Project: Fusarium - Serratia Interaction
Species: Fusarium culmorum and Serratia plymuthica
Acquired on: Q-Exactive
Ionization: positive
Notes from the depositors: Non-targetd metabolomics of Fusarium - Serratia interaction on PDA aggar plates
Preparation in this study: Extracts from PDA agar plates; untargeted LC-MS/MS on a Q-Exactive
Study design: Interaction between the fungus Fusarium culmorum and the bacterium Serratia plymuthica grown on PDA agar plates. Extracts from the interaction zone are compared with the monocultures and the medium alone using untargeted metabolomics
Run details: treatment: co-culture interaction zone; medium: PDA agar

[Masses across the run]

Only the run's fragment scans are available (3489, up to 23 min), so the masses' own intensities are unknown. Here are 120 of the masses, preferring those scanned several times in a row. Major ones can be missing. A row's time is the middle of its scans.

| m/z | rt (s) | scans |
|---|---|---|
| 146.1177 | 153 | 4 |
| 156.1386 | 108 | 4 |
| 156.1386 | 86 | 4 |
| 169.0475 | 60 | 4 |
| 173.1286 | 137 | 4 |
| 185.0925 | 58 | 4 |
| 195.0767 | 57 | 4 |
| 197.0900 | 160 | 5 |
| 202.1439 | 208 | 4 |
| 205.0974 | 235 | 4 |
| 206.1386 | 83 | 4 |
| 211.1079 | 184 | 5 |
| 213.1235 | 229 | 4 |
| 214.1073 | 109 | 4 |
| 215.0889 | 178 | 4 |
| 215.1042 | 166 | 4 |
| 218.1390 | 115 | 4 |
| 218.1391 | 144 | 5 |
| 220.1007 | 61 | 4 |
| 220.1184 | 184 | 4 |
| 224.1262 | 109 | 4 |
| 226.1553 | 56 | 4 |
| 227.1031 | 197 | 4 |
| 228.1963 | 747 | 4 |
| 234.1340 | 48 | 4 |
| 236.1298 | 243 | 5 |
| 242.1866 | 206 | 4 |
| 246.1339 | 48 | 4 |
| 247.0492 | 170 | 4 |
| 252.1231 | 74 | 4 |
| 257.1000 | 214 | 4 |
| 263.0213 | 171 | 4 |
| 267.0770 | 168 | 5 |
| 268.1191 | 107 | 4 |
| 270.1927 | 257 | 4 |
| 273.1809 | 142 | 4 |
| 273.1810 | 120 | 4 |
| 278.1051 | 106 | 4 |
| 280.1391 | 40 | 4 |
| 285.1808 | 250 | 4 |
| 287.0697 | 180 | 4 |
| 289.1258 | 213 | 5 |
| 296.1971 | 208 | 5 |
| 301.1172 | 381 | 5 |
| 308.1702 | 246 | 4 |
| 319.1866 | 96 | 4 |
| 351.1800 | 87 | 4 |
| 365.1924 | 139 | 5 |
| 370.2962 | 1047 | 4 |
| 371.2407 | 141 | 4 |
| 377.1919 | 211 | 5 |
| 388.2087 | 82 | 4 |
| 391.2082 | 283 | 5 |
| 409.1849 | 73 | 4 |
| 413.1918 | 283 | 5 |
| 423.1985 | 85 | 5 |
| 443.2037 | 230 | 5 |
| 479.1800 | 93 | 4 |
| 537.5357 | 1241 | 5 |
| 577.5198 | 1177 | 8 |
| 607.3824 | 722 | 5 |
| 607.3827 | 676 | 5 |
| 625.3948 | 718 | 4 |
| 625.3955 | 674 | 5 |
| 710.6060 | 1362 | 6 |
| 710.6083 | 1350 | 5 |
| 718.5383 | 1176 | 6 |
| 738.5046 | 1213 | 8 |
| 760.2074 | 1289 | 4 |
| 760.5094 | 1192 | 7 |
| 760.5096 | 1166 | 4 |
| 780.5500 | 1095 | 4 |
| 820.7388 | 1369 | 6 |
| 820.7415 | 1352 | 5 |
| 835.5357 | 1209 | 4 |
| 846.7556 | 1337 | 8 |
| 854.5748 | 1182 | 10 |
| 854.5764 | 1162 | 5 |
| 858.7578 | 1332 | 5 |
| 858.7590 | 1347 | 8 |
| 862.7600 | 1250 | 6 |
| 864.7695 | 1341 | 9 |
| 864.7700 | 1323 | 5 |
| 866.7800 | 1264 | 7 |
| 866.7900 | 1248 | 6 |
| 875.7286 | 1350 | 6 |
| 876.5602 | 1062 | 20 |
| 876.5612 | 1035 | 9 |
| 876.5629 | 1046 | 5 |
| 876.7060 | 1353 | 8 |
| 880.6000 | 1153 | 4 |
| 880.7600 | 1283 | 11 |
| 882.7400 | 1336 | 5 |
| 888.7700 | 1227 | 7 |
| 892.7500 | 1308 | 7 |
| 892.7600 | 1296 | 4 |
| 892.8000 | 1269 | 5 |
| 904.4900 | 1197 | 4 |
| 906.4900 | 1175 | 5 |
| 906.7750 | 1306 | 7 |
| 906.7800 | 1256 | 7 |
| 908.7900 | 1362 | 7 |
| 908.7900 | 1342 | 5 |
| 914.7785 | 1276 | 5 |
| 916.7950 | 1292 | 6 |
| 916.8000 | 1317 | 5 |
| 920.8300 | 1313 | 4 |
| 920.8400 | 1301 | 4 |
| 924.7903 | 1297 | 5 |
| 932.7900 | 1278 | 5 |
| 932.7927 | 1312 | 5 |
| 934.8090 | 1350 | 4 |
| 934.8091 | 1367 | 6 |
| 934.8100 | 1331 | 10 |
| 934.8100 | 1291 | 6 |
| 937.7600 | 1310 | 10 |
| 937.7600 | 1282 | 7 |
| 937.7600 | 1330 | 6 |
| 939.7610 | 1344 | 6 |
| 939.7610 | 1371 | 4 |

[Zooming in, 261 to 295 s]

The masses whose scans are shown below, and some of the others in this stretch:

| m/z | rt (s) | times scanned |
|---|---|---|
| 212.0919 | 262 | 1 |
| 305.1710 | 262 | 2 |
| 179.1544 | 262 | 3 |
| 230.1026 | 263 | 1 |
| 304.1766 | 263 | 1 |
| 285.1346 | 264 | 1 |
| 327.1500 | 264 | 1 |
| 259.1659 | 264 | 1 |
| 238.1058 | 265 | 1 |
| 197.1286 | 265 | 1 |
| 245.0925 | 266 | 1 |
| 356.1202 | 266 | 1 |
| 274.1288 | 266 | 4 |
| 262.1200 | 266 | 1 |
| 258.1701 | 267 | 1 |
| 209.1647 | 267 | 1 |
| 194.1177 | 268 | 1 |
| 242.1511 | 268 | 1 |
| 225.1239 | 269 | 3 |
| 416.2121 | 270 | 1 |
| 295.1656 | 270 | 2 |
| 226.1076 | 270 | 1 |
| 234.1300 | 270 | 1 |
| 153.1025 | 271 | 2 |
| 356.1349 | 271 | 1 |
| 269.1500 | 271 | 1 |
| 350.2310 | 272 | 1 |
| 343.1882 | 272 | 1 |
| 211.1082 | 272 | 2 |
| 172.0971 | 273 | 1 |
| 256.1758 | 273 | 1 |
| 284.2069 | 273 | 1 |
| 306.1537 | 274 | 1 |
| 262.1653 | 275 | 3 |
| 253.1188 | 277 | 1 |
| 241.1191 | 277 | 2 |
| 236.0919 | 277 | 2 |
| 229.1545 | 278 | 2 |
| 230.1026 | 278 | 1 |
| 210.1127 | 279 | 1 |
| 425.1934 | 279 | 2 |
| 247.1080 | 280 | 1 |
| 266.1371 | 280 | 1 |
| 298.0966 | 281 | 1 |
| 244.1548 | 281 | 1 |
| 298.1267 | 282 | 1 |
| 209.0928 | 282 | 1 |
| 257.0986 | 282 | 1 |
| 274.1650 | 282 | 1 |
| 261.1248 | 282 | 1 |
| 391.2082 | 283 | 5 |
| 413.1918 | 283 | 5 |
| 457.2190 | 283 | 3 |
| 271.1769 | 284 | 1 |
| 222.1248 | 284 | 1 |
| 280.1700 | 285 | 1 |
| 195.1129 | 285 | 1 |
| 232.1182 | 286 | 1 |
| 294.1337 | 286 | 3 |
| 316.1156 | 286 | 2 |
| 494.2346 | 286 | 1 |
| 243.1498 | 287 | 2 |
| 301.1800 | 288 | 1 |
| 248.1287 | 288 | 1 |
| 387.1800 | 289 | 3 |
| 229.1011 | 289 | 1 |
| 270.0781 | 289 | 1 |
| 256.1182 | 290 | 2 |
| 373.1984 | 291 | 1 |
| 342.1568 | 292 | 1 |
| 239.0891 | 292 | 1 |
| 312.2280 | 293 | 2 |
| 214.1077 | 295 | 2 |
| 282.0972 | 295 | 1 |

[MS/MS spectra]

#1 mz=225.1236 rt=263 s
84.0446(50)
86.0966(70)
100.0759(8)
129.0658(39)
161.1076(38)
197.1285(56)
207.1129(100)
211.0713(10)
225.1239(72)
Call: Tentative composition C11H17N2O3+. Estimated probability 0.69.
Peak formulas, by exact mass:
  225.1239 C11H17N2O3+ (precursor)
  207.1129 C11H15N2O2+ loss of H2O
  197.1285 C10H17N2O2+ loss of CO
  161.1076 C10H13N2+ loss of CH2O2 + H2O
  129.0658 C5H9N2O2+ loss of C6H8O
  100.0759 C5H10NO+
  86.0966 C5H12N+
  84.0446 C4H6NO+

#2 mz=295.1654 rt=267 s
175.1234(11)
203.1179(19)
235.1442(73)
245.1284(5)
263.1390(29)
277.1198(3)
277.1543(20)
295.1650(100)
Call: Likely formula C15H22N2O4 ([M+H]+, ion C15H23N2O4+). Estimated probability 0.90.
Peak formulas, by exact mass:
  295.1650 C15H23N2O4+ (precursor)
  277.1543 C15H21N2O3+ loss of H2O
  263.1390 C14H19N2O3+ loss of CH4O
  245.1284 C14H17N2O2+
  235.1442 C13H19N2O2+ loss of C2H4O2
  203.1179 C12H15N2O+ loss of C3H8O3
  175.1234 C11H15N2+

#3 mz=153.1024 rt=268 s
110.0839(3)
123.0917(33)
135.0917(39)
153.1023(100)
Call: Likely formula C8H12N2O ([M+H]+, ion C8H13N2O+). Estimated probability 0.96.
Peak formulas, by exact mass:
  153.1023 C8H13N2O+ (precursor)
  135.0917 C8H11N2+ loss of H2O
  123.0917 C7H11N2+ loss of CH2O

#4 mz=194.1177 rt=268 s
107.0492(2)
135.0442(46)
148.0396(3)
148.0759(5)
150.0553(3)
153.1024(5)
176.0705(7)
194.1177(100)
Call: Composition C11H16NO2+; not identified further. Estimated probability 1.00.
Possible structures (probability):
  isoproterenol, CC(C)NCC(O)c1ccc(O)c(O)c1 as [M+H-H2O]+, p=0.14
  2-phenyl-2-(propan-2-ylamino)acetic acid, CC(C)NC(C(=O)O)c1ccccc1 as [M+H]+, p=0.06
  (4-carboxyphenyl)methyl-trimethylazanium, C[N+](C)(C)Cc1ccc(C(=O)O)cc1 as [M]+, p=0.05
  2-phenyl-2-(propylamino)acetic acid, CCCNC(C(=O)O)c1ccccc1 as [M+H]+, p=0.04
  none of these, p=0.71
Peak formulas, by exact mass:
  194.1177 C11H16NO2+ (precursor)
  150.0553 C8H8NO2+ loss of C3H8
  148.0759 C9H10NO+ loss of C2H6O
  135.0442 C8H7O2+ loss of C3H9N
  107.0492 C7H7O+ loss of C4H9NO

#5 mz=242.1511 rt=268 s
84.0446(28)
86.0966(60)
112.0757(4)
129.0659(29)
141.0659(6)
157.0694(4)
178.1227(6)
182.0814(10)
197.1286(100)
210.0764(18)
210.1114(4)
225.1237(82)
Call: Tentatively CC(C)CC1NC(=O)C(CCC(N)=O)NC1=O or a related isomer (C11H19N3O3, [M+H]+). Estimated probability 0.62.
Peak formulas, by exact mass:
  225.1237 C11H17N2O3+ loss of NH3
  197.1286 C10H17N2O2+ loss of CH3NO
  182.0814 C9H12NO3+ loss of C2H8N2
  141.0659 C6H9N2O2+
  129.0659 C5H9N2O2+
  112.0757 C6H10NO+
  86.0966 C5H12N+
  84.0446 C4H6NO+

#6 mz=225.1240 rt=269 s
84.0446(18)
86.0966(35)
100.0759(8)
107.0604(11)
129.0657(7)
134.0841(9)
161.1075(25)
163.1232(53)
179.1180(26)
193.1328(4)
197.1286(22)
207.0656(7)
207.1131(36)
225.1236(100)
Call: Elutes with scan 5, and the two masses fit one molecule, C11H19N3O3, as [M+H]+ there and [M+H-NH3]+ here. That would make the ion C11H17N2O3+.
Peak formulas, by exact mass:
  225.1236 C11H17N2O3+ (precursor)
  207.1131 C11H15N2O2+ loss of H2O
  197.1286 C10H17N2O2+ loss of CO
  179.1180 C10H15N2O+ loss of CH2O2
  163.1232 C10H15N2+ loss of CH2O3
  161.1075 C10H13N2+ loss of CH2O2 + H2O
  134.0841 C8H10N2+•
  129.0657 C5H9N2O2+ loss of C6H8O
  107.0604 C6H7N2+
  100.0759 C5H10NO+
  86.0966 C5H12N+
  84.0446 C4H6NO+

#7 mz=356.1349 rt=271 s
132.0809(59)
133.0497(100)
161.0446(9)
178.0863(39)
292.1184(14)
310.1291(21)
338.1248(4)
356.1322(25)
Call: Likely formula C16H21NO8 ([M+H]+, ion C16H22NO8+). Estimated probability 0.84.
Possible structures for C16H21NO8 [M+H]+ (probability):
  O=C(OCC(O)C(O)C(O)C(O)C(=O)O)C1Cc2ccccc2CN1 (in silico), p=0.09
  O=C(O)C1Cc2ccccc2CN1C(=O)C(O)C(O)C(O)C(O)CO (in silico), p=0.09
  none of these, p=0.82
Peak formulas, by exact mass:
  356.1322 C16H22NO8+ (precursor)
  338.1248 C16H20NO7+ loss of H2O
  310.1291 C15H20NO6+ loss of CH2O2
  292.1184 C15H18NO5+ loss of CH2O2 + H2O
  178.0863 C10H12NO2+
  161.0446 C6H9O5+
  133.0497 C5H9O4+
  132.0809 C9H10N+

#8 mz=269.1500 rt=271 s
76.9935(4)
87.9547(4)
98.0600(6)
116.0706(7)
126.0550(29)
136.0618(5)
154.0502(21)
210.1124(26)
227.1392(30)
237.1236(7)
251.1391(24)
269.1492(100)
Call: Tentative composition C13H21N2O4+. Estimated probability 0.74.
Peak formulas, by exact mass:
  269.1492 C13H21N2O4+ (precursor)
  251.1391 C13H19N2O3+ loss of H2O
  237.1236 C12H17N2O3+ loss of CH4O
  227.1392 C11H19N2O3+ loss of C2H2O
  210.1124 C11H16NO3+ loss of C2H5NO
  154.0502 C7H8NO3+
  126.0550 C6H8NO2+
  116.0706 C5H10NO2+
  98.0600 C5H8NO+

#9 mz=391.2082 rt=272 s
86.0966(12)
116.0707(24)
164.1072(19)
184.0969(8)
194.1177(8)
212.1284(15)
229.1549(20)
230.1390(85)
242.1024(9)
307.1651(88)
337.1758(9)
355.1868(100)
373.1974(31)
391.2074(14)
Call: Likely formula C17H30N2O8 ([M+H]+, ion C17H31N2O8+). Estimated probability 0.99.
Possible structures for C17H30N2O8 [M+H]+ (probability):
  CC(C)CC(NCC(=O)C(O)C(O)C(O)CO)C(=O)N1CCCC1C(=O)O (in silico), p=0.15
  none of these, p=0.85
Peak formulas, by exact mass:
  391.2074 C17H31N2O8+ (precursor)
  373.1974 C17H29N2O7+ loss of H2O
  355.1868 C17H27N2O6+ loss of 2 H2O
  337.1758 C17H25N2O5+ loss of 3 H2O
  307.1651 C16H23N2O4+
  242.1024 C11H16NO5+
  230.1390 C11H20NO4+
  229.1549 C11H21N2O3+
  212.1284 C11H18NO3+
  194.1177 C11H16NO2+
  184.0969 C9H14NO3+
  164.1072 C10H14NO+
  116.0707 C5H10NO2+
  86.0966 C5H12N+

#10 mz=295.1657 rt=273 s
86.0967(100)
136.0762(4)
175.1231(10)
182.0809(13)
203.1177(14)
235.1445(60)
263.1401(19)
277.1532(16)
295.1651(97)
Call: Likely formula C15H22N2O4 ([M+H]+, ion C15H23N2O4+). Estimated probability 0.87.
Peak formulas, by exact mass:
  295.1651 C15H23N2O4+ (precursor)
  277.1532 C15H21N2O3+ loss of H2O
  263.1401 C14H19N2O3+ loss of CH4O
  235.1445 C13H19N2O2+ loss of C2H4O2
  203.1177 C12H15N2O+ loss of C3H8O3
  182.0809 C9H12NO3+
  175.1231 C11H15N2+
  136.0762 C8H10NO+
  86.0967 C5H12N+

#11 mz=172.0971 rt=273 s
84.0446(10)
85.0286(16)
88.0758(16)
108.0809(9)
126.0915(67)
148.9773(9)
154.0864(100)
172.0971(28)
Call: Likely formula C8H13NO3 ([M+H]+, ion C8H14NO3+). Estimated probability 0.83.
Peak formulas, by exact mass:
  172.0971 C8H14NO3+ (precursor)
  154.0864 C8H12NO2+ loss of H2O
  126.0915 C7H12NO+ loss of CH2O2
  108.0809 C7H10N+ loss of CH2O2 + H2O
  88.0758 C4H10NO+ loss of C4H4O2
  85.0286 C4H5O2+ loss of C4H9NO
  84.0446 C4H6NO+ loss of C4H8O2

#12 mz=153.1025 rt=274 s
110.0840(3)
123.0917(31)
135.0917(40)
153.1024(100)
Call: Likely formula C8H12N2O ([M+H]+, ion C8H13N2O+). Estimated probability 0.96.
Peak formulas, by exact mass:
  153.1024 C8H13N2O+ (precursor)
  135.0917 C8H11N2+ loss of H2O
  123.0917 C7H11N2+ loss of CH2O

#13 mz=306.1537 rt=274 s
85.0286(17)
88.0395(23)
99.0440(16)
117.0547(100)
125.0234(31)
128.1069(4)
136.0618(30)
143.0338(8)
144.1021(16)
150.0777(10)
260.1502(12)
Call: Composition C13H24NO7+; not identified further. This scan alone may not settle the call. Estimated probability 0.94.
Peak formulas, by exact mass:
  260.1502 C12H22NO5+ loss of CH2O2
  144.1021 C7H14NO2+
  143.0338 C6H7O4+
  128.1069 C7H14NO+
  125.0234 C6H5O3+
  117.0547 C5H9O3+
  99.0440 C5H7O2+
  88.0395 C3H6NO2+
  85.0286 C4H5O2+

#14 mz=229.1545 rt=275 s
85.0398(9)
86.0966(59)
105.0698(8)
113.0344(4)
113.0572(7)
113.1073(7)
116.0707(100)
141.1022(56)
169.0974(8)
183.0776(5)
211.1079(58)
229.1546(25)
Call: Composition C11H21N2O3+; not identified further. Possibly formed in the source. Estimated probability 0.98.
Peak formulas, by exact mass:
  229.1546 C11H21N2O3+ (precursor)
  169.0974 C8H13N2O2+ loss of C3H8O
  141.1022 C7H13N2O+ loss of C4H8O2
  116.0707 C5H10NO2+
  113.1073 C6H13N2+
  113.0344 C4H5N2O2+
  105.0698 C8H9+
  86.0966 C5H12N+
  85.0398 C3H5N2O+

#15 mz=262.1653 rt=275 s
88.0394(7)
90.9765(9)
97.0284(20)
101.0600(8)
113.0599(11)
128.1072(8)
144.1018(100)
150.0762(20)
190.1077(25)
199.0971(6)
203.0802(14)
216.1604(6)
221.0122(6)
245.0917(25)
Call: Tentative composition C12H24NO5+. Estimated probability 0.79.
Peak formulas, by exact mass:
  216.1604 C11H22NO3+ loss of CH2O2
  199.0971 C10H15O4+
  190.1077 C8H16NO4+ loss of C4H8O
  150.0762 C5H12NO4+
  144.1018 C7H14NO2+
  128.1072 C7H14NO+
  113.0599 C6H9O2+
  101.0600 C5H9O2+
  97.0284 C5H5O2+
  88.0394 C3H6NO2+

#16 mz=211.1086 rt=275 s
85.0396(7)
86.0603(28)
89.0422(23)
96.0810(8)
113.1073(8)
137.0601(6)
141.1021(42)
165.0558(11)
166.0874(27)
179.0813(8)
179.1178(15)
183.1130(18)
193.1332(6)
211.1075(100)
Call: Composition C10H15N2O3+; not identified further. Possibly formed in the source. Estimated probability 0.99.
Peak formulas, by exact mass:
  211.1075 C10H15N2O3+ (precursor)
  183.1130 C9H15N2O2+ loss of CO
  179.0813 C9H11N2O2+ loss of CH4O
  166.0874 C9H12NO2+ loss of CH3NO
  165.0558 C9H9O3+ loss of CH6N2
  141.1021 C7H13N2O+ loss of C3H2O2
  137.0601 C8H9O2+ loss of C2H6N2O
  113.1073 C6H13N2+ loss of C4H2O3
  96.0810 C6H10N+
  86.0603 C4H8NO+
  85.0396 C3H5N2O+

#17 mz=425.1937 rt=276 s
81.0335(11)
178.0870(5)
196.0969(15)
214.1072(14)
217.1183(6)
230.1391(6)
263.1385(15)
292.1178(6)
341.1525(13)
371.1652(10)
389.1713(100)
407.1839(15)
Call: Likely formula C20H28N2O8 ([M+H]+, ion C20H29N2O8+). Estimated probability 0.97.
Possible structures for C20H28N2O8 [M+H]+ (probability):
  O=C(O)C(Cc1ccccc1)NC(=O)C1CCCN1CC(=O)C(O)C(O)C(O)CO (in silico), p=0.10
  O=C(O)C(Cc1ccccc1)NC(=O)C1CCCN1CC1(O)OC(CO)C(O)C1O (in silico), p=0.09
  none of these, p=0.81
Peak formulas, by exact mass:
  407.1839 C20H27N2O7+ loss of H2O
  389.1713 C20H25N2O6+ loss of 2 H2O
  292.1178 C15H18NO5+
  263.1385 C14H19N2O3+
  230.1391 C11H20NO4+
  217.1183 C9H17N2O4+
  214.1072 C10H16NO4+
  196.0969 C10H14NO3+
  178.0870 C10H12NO2+
  81.0335 C5H5O+

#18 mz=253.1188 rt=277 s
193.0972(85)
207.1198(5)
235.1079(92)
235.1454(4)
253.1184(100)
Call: Likely formula C12H16N2O4 ([M+H]+, ion C12H17N2O4+). Estimated probability 0.77.
Possible structures for C12H16N2O4 [M+H]+ (probability):
  3-ethyl-2,5-pyrazinedipropanoic acid, CCc1nc(CCC(=O)O)cnc1CCC(=O)O, p=0.10
  none of these, p=0.90
Peak formulas, by exact mass:
  253.1184 C12H17N2O4+ (precursor)
  235.1079 C12H15N2O3+ loss of H2O
  193.0972 C10H13N2O2+ loss of C2H4O2

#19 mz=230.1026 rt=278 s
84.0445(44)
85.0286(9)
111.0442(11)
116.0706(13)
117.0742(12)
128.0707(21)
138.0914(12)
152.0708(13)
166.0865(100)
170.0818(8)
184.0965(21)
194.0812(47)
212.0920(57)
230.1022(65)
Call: Composition C10H16NO5+; not identified further. Possibly formed in the source. Estimated probability 0.99.
Peak formulas, by exact mass:
  230.1022 C10H16NO5+ (precursor)
  212.0920 C10H14NO4+ loss of H2O
  194.0812 C10H12NO3+ loss of 2 H2O
  184.0965 C9H14NO3+ loss of CH2O2
  170.0818 C8H12NO3+ loss of C2H4O2
  166.0865 C9H12NO2+ loss of CH2O2 + H2O
  152.0708 C8H10NO2+ loss of C2H6O3
  138.0914 C8H12NO+ loss of C2H4O4
  128.0707 C6H10NO2+
  116.0706 C5H10NO2+
  111.0442 C6H7O2+
  85.0286 C4H5O2+
  84.0445 C4H6NO+

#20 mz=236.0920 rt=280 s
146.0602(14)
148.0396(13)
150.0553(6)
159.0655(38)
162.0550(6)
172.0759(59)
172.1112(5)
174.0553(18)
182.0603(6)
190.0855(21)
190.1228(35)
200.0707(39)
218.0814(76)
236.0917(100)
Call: Likely formula C12H13NO4 ([M+H]+, ion C12H14NO4+). Estimated probability 0.75.
Peak formulas, by exact mass:
  236.0917 C12H14NO4+ (precursor)
  218.0814 C12H12NO3+ loss of H2O
  200.0707 C12H10NO2+ loss of 2 H2O
  190.0855 C11H12NO2+ loss of CH2O2
  182.0603 C12H8NO+ loss of 3 H2O
  174.0553 C10H8NO2+ loss of C2H6O2
  172.0759 C11H10NO+ loss of CH2O2 + H2O
  162.0550 C9H8NO2+ loss of C3H6O2
  159.0655 C7H11O4+ loss of C5H3N
  150.0553 C8H8NO2+ loss of C4H6O2
  148.0396 C8H6NO2+ loss of C4H8O2
  146.0602 C9H8NO+ loss of C3H6O3

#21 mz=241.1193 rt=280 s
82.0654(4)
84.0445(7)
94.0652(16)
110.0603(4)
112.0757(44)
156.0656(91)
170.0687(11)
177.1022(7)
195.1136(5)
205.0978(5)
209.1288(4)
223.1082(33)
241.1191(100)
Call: Composition C11H17N2O4+; not identified further. Estimated probability 0.99.
Peak formulas, by exact mass:
  241.1191 C11H17N2O4+ (precursor)
  223.1082 C11H15N2O3+ loss of H2O
  205.0978 C11H13N2O2+ loss of 2 H2O
  195.1136 C10H15N2O2+ loss of CH2O2
  177.1022 C10H13N2O+ loss of CH2O2 + H2O
  170.0687 C7H10N2O3+•
  156.0656 C7H10NO3+ loss of C4H7NO
  112.0757 C6H10NO+
  110.0603 C6H8NO+
  94.0652 C6H8N+
  84.0445 C4H6NO+
  82.0654 C5H8N+

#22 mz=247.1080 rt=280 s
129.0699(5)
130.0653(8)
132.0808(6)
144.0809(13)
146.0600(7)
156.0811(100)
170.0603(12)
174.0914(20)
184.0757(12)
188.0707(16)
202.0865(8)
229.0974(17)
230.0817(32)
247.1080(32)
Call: Likely formula C13H14N2O3 ([M+H]+, ion C13H15N2O3+). Estimated probability 0.94.
Possible structures for C13H14N2O3 [M+H]+ (probability):
  O=C(O)C1Cc2c([nH]c3ccccc23)C(CO)N1, p=0.43
  2-amino-5-(1H-indol-3-yl)-4-oxopentanoic acid, NC(CC(=O)Cc1c[nH]c2ccccc12)C(=O)O, p=0.04
  none of these, p=0.53
Peak formulas, by exact mass:
  247.1080 C13H15N2O3+ (precursor)
  230.0817 C13H12NO3+ loss of NH3
  229.0974 C13H13N2O2+ loss of H2O
  202.0865 C12H12NO2+ loss of CH3NO
  188.0707 C11H10NO2+ loss of C2H5NO
  184.0757 C12H10NO+ loss of CH5NO2
  174.0914 C11H12NO+ loss of C2H3NO2
  170.0603 C11H8NO+ loss of C2H7NO2
  156.0811 C11H10N+ loss of C2H5NO3
  146.0600 C9H8NO+
  144.0809 C10H10N+
  132.0808 C9H10N+
  130.0653 C9H8N+
  129.0699 C10H9+

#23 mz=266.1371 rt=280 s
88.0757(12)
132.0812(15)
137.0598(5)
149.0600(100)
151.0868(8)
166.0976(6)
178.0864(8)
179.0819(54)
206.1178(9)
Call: Likely formula C12H21NO4 ([M+Na]+, ion C12H21NNaO4+). This ion alone may not settle the call. Estimated probability 0.77.
Peak formulas, by exact mass:
  206.1178 C12H16NO2+
  178.0864 C10H12NO2+
  149.0600 C9H9O2+
  137.0598 C8H9O2+
  132.0812 C9H10N+
  88.0757 C4H10NO+

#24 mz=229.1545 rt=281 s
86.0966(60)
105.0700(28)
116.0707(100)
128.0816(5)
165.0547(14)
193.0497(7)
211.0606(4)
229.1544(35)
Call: Composition C11H21N2O3+; not identified further. Estimated probability 1.00. Class: Carboxylic acids and derivatives. Possibly formed in the source.
Peak formulas, by exact mass:
  229.1544 C11H21N2O3+ (precursor)
  116.0707 C5H10NO2+
  105.0700 C8H9+
  86.0966 C5H12N+

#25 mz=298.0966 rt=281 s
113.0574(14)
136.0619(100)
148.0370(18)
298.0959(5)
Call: Likely formula C11H15N5O3S ([M+H]+, ion C11H16N5O3S+). Estimated probability 1.00.
Peak formulas, by exact mass:
  298.0959 C11H16N5O3S+ (precursor)
  148.0370 C6H4N4O+•
  136.0619 C5H6N5+

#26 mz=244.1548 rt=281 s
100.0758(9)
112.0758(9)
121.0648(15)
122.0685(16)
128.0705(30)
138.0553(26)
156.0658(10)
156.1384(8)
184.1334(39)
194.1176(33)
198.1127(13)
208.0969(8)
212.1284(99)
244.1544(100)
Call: Appears at about the same time as scan 23, and together they fit one molecule, C12H21NO4, as [M+Na]+ there and [M+H]+ here. So this ion is probably C12H22NO4+.
Peak formulas, by exact mass:
  244.1544 C12H22NO4+ (precursor)
  212.1284 C11H18NO3+ loss of CH4O
  198.1127 C10H16NO3+ loss of C2H6O
  194.1176 C11H16NO2+
  184.1334 C10H18NO2+ loss of C2H4O2
  156.1384 C9H18NO+ loss of C3H4O3
  156.0658 C7H10NO3+ loss of C5H12O
  128.0705 C6H10NO2+
  121.0648 C8H9O+
  112.0758 C6H10NO+
  100.0758 C5H10NO+

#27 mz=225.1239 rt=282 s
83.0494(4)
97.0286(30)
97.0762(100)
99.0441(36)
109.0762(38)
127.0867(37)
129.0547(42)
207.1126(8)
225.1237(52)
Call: This mass peaks at the same time as that of scan 5, and the two masses fit one molecule, C11H19N3O3, as [M+H]+ there and [M+H-NH3]+ here. That would make the ion C11H17N2O3+.
Peak formulas, by exact mass:
  225.1237 C11H17N2O3+ (precursor)
  207.1126 C11H15N2O2+ loss of H2O
  129.0547 C6H9O3+ loss of C5H8N2
  127.0867 C6H11N2O+ loss of C5H6O2
  109.0762 C6H9N2+
  99.0441 C5H7O2+
  97.0762 C5H9N2+
  97.0286 C5H5O2+
  83.0494 C5H7O+

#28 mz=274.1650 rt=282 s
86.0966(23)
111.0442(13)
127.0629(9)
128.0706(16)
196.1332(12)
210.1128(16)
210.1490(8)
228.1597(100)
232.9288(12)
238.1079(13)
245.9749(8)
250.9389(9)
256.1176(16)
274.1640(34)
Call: Likely formula C13H23NO5 ([M+H]+, ion C13H24NO5+). Estimated probability 0.95. Class: Carboxylic acids and derivatives.
Peak formulas, by exact mass:
  274.1640 C13H24NO5+ (precursor)
  228.1597 C12H22NO3+ loss of CH2O2
  210.1490 C12H20NO2+ loss of CH2O2 + H2O
  210.1128 C11H16NO3+
  196.1332 C11H18NO2+ loss of C2H6O3
  128.0706 C6H10NO2+
  111.0442 C6H7O2+
  86.0966 C5H12N+

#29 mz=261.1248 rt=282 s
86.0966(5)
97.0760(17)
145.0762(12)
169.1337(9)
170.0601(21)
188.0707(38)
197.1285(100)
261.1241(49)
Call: Tentative composition C14H17N2O3+.

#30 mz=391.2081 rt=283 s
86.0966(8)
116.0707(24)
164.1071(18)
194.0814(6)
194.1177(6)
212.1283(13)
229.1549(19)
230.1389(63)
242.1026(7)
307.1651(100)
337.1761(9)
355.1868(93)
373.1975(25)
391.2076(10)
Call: Likely formula C17H30N2O8 ([M+H]+, ion C17H31N2O8+). Estimated probability 0.99. Class: Carboxylic acids and derivatives.
Possible structures for C17H30N2O8 [M+H]+ (probability):
  CC(C)CC(NCC(=O)C(O)C(O)C(O)CO)C(=O)N1CCCC1C(=O)O (in silico), p=0.15
  none of these, p=0.85
Peak formulas, by exact mass:
  391.2076 C17H31N2O8+ (precursor)
  373.1975 C17H29N2O7+ loss of H2O
  355.1868 C17H27N2O6+ loss of 2 H2O
  337.1761 C17H25N2O5+ loss of 3 H2O
  307.1651 C16H23N2O4+
  242.1026 C11H16NO5+
  230.1389 C11H20NO4+
  229.1549 C11H21N2O3+
  212.1283 C11H18NO3+
  194.1177 C11H16NO2+
  194.0814 C10H12NO3+
  164.1071 C10H14NO+
  116.0707 C5H10NO2+
  86.0966 C5H12N+

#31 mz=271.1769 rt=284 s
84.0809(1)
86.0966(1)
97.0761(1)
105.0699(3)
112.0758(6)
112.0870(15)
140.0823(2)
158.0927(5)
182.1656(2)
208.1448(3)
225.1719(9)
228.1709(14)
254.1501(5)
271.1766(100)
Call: Likely formula C12H22N4O3 ([M+H]+, ion C12H23N4O3+). Estimated probability 0.85. Class: Carboxylic acids and derivatives.
Peak formulas, by exact mass:
  271.1766 C12H23N4O3+ (precursor)
  254.1501 C12H20N3O3+ loss of NH3
  228.1709 C11H22N3O2+ loss of HNCO
  225.1719 C11H21N4O+ loss of CH2O2
  208.1448 C11H18N3O+ loss of CH5NO2
  182.1656 C10H20N3+ loss of C2H3NO3
  158.0927 C6H12N3O2+
  140.0823 C6H10N3O+
  112.0870 C5H10N3+
  112.0758 C6H10NO+
  105.0699 C8H9+
  97.0761 C5H9N2+
  86.0966 C5H12N+
  84.0809 C5H10N+

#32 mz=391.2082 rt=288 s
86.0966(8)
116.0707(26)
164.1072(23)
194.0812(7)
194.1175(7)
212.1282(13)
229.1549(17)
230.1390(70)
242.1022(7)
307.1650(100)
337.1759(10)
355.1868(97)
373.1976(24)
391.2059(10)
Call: Likely formula C17H30N2O8 ([M+H]+, ion C17H31N2O8+). Estimated probability 0.99.
Possible structures for C17H30N2O8 [M+H]+ (probability):
  CC(C)CC(NCC(=O)C(O)C(O)C(O)CO)C(=O)N1CCCC1C(=O)O (in silico), p=0.15
  none of these, p=0.85
Peak formulas, by exact mass:
  391.2059 C17H31N2O8+ (precursor)
  373.1976 C17H29N2O7+ loss of H2O
  355.1868 C17H27N2O6+ loss of 2 H2O
  337.1759 C17H25N2O5+ loss of 3 H2O
  307.1650 C16H23N2O4+
  242.1022 C11H16NO5+
  230.1390 C11H20NO4+
  229.1549 C11H21N2O3+
  212.1282 C11H18NO3+
  194.1175 C11H16NO2+
  194.0812 C10H12NO3+
  164.1072 C10H14NO+
  116.0707 C5H10NO2+
  86.0966 C5H12N+

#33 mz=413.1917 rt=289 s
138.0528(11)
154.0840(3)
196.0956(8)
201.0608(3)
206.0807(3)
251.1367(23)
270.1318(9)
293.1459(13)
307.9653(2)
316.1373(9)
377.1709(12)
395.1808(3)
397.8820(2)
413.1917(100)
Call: This mass peaks at the same time as that of scan 9, and the two masses fit one molecule, C17H30N2O8, as [M+H]+ there and [M+Na]+ here. So this ion is probably C17H30N2NaO8+.
Peak formulas, by exact mass:
  413.1917 C17H30N2NaO8+ (precursor)
  395.1808 C17H28N2NaO7+ loss of H2O
  293.1459 C13H22N2NaO4+
  270.1318 C11H21NNaO5+
  251.1367 C11H20N2NaO3+
  206.0807 C11H12NO3+
  201.0608 C5H13O8+
  154.0840 C6H13NNaO2+
  138.0528 C5H9NNaO2+

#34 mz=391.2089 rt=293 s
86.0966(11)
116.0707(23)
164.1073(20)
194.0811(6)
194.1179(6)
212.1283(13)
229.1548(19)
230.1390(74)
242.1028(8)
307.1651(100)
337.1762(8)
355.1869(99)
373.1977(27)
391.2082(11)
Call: Likely formula C17H30N2O8 ([M+H]+, ion C17H31N2O8+). Estimated probability 0.99.
Possible structures for C17H30N2O8 [M+H]+ (probability):
  CC(C)CC(NCC(=O)C(O)C(O)C(O)CO)C(=O)N1CCCC1C(=O)O (in silico), p=0.15
  none of these, p=0.85
Peak formulas, by exact mass:
  391.2082 C17H31N2O8+ (precursor)
  373.1977 C17H29N2O7+ loss of H2O
  355.1869 C17H27N2O6+ loss of 2 H2O
  337.1762 C17H25N2O5+ loss of 3 H2O
  307.1651 C16H23N2O4+
  242.1028 C11H16NO5+
  230.1390 C11H20NO4+
  229.1548 C11H21N2O3+
  212.1283 C11H18NO3+
  194.1179 C11H16NO2+
  194.0811 C10H12NO3+
  164.1073 C10H14NO+
  116.0707 C5H10NO2+
  86.0966 C5H12N+

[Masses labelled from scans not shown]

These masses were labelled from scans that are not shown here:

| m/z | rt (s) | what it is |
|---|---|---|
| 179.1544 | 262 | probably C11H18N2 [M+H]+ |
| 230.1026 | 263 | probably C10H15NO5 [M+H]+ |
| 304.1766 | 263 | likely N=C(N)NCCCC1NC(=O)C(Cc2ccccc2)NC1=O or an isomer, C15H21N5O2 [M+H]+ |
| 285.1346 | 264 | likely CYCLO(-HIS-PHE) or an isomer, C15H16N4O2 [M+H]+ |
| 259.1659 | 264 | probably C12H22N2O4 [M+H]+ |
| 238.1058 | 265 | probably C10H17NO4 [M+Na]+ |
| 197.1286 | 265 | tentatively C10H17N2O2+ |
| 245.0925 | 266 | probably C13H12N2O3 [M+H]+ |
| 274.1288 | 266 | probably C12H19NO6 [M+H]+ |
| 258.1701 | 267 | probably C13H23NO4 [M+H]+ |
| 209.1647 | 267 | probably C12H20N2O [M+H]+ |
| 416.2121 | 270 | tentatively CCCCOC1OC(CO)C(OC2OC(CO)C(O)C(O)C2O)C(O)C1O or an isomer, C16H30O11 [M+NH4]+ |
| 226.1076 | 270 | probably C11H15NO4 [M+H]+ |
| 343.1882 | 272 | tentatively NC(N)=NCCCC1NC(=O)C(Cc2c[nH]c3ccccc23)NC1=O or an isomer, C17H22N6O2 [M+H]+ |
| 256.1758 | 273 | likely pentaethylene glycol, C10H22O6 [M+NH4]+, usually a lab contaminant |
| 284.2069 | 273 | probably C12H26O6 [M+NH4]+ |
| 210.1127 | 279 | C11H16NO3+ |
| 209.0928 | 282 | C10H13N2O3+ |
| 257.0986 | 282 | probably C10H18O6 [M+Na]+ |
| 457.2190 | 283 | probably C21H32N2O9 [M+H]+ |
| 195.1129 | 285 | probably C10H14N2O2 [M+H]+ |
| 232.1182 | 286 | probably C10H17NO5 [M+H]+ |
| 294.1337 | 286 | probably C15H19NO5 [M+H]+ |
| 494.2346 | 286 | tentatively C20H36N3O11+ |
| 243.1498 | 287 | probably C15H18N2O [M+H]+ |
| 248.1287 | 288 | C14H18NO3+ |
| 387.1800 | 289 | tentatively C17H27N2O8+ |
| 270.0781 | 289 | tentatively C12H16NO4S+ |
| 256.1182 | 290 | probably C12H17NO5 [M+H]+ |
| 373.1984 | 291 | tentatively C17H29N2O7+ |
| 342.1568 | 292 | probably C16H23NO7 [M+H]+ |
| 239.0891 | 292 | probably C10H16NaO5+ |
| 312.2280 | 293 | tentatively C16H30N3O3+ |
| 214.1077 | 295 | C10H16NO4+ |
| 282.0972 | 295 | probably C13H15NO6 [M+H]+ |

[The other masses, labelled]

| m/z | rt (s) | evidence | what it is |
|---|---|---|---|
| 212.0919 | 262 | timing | probably [M+H-H2O]+ of the molecule that gives 230.1026 (C10H15NO5) |
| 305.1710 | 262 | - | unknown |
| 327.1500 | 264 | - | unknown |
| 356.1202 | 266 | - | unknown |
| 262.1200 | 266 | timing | probably [M+NH4]+ of the molecule that gives 245.0925 (C13H12N2O3) |
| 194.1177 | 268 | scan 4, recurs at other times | C11H16NO2+ (perhaps background, or a peak's tail) |
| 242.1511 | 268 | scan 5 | tentatively CC(C)CC1NC(=O)C(CCC(N)=O)NC1=O or an isomer, C11H19N3O3 [M+H]+ |
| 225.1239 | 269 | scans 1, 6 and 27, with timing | probably [M+H-NH3]+ of the molecule that gives 242.1511 (tentatively CC(C)CC1NC(=O)C(CCC(N)=O)NC1=O or an isomer) |
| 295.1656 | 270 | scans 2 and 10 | probably C15H22N2O4 [M+H]+ |
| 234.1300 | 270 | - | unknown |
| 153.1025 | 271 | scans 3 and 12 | probably C8H12N2O [M+H]+ |
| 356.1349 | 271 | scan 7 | probably C16H21NO8 [M+H]+ |
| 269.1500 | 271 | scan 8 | tentatively C13H21N2O4+ |
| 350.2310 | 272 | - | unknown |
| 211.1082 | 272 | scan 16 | C10H15N2O3+ |
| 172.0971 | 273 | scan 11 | probably C8H13NO3 [M+H]+ |
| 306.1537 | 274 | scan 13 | probably C13H24NO7+ |
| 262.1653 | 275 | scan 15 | tentatively C12H24NO5+ |
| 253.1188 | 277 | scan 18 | probably C12H16N2O4 [M+H]+ |
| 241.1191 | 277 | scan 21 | C11H17N2O4+ |
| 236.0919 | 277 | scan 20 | probably C12H13NO4 [M+H]+ |
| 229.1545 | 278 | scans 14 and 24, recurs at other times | C11H21N2O3+ (perhaps background, or a peak's tail) |
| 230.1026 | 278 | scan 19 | C10H16NO5+ |
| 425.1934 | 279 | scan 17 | probably C20H28N2O8 [M+H]+ |
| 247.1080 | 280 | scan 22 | probably C13H14N2O3 [M+H]+ |
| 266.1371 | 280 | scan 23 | probably C12H21NO4 [M+Na]+ |
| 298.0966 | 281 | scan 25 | probably C11H15N5O3S [M+H]+ |
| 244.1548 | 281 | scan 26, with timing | probably [M+H]+ of the molecule that gives 266.1371 (C12H21NO4) |
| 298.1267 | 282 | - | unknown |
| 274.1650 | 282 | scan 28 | probably C13H23NO5 [M+H]+ |
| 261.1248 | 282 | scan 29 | tentatively C14H17N2O3+ |
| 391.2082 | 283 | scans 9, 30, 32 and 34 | probably C17H30N2O8 [M+H]+ |
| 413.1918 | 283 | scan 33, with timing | probably [M+Na]+ of the molecule that gives 391.2082 (C17H30N2O8) |
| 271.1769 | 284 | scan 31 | probably C12H22N4O3 [M+H]+ |
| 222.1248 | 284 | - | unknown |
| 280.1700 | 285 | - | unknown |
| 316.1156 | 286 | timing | probably [M+Na]+ of the molecule that gives 294.1337 (C15H19NO5) |
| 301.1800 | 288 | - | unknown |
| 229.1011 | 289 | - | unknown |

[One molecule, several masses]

- At 263 s, 2 masses probably come from one molecule, C10H15NO5: 230.1026 [M+H]+ and 212.0919 [M+H-H2O]+.
- At 266 s, 2 masses probably come from one molecule, C13H12N2O3: 245.0925 [M+H]+ and 262.1200 [M+NH4]+.
- At 268 s, 2 masses probably come from one molecule, tentatively CC(C)CC1NC(=O)C(CCC(N)=O)NC1=O or an isomer (C11H19N3O3): 242.1511 [M+H]+ and 225.1239 [M+H-NH3]+.
- At 280 s, 2 masses probably come from one molecule, C12H21NO4: 266.1371 [M+Na]+ and 244.1548 [M+H]+.
- At 283 s, 2 masses probably come from one molecule, C17H30N2O8: 391.2082 [M+H]+ and 413.1918 [M+Na]+.
- At 286 s, 2 masses probably come from one molecule, C15H19NO5: 294.1337 [M+H]+ and 316.1156 [M+Na]+.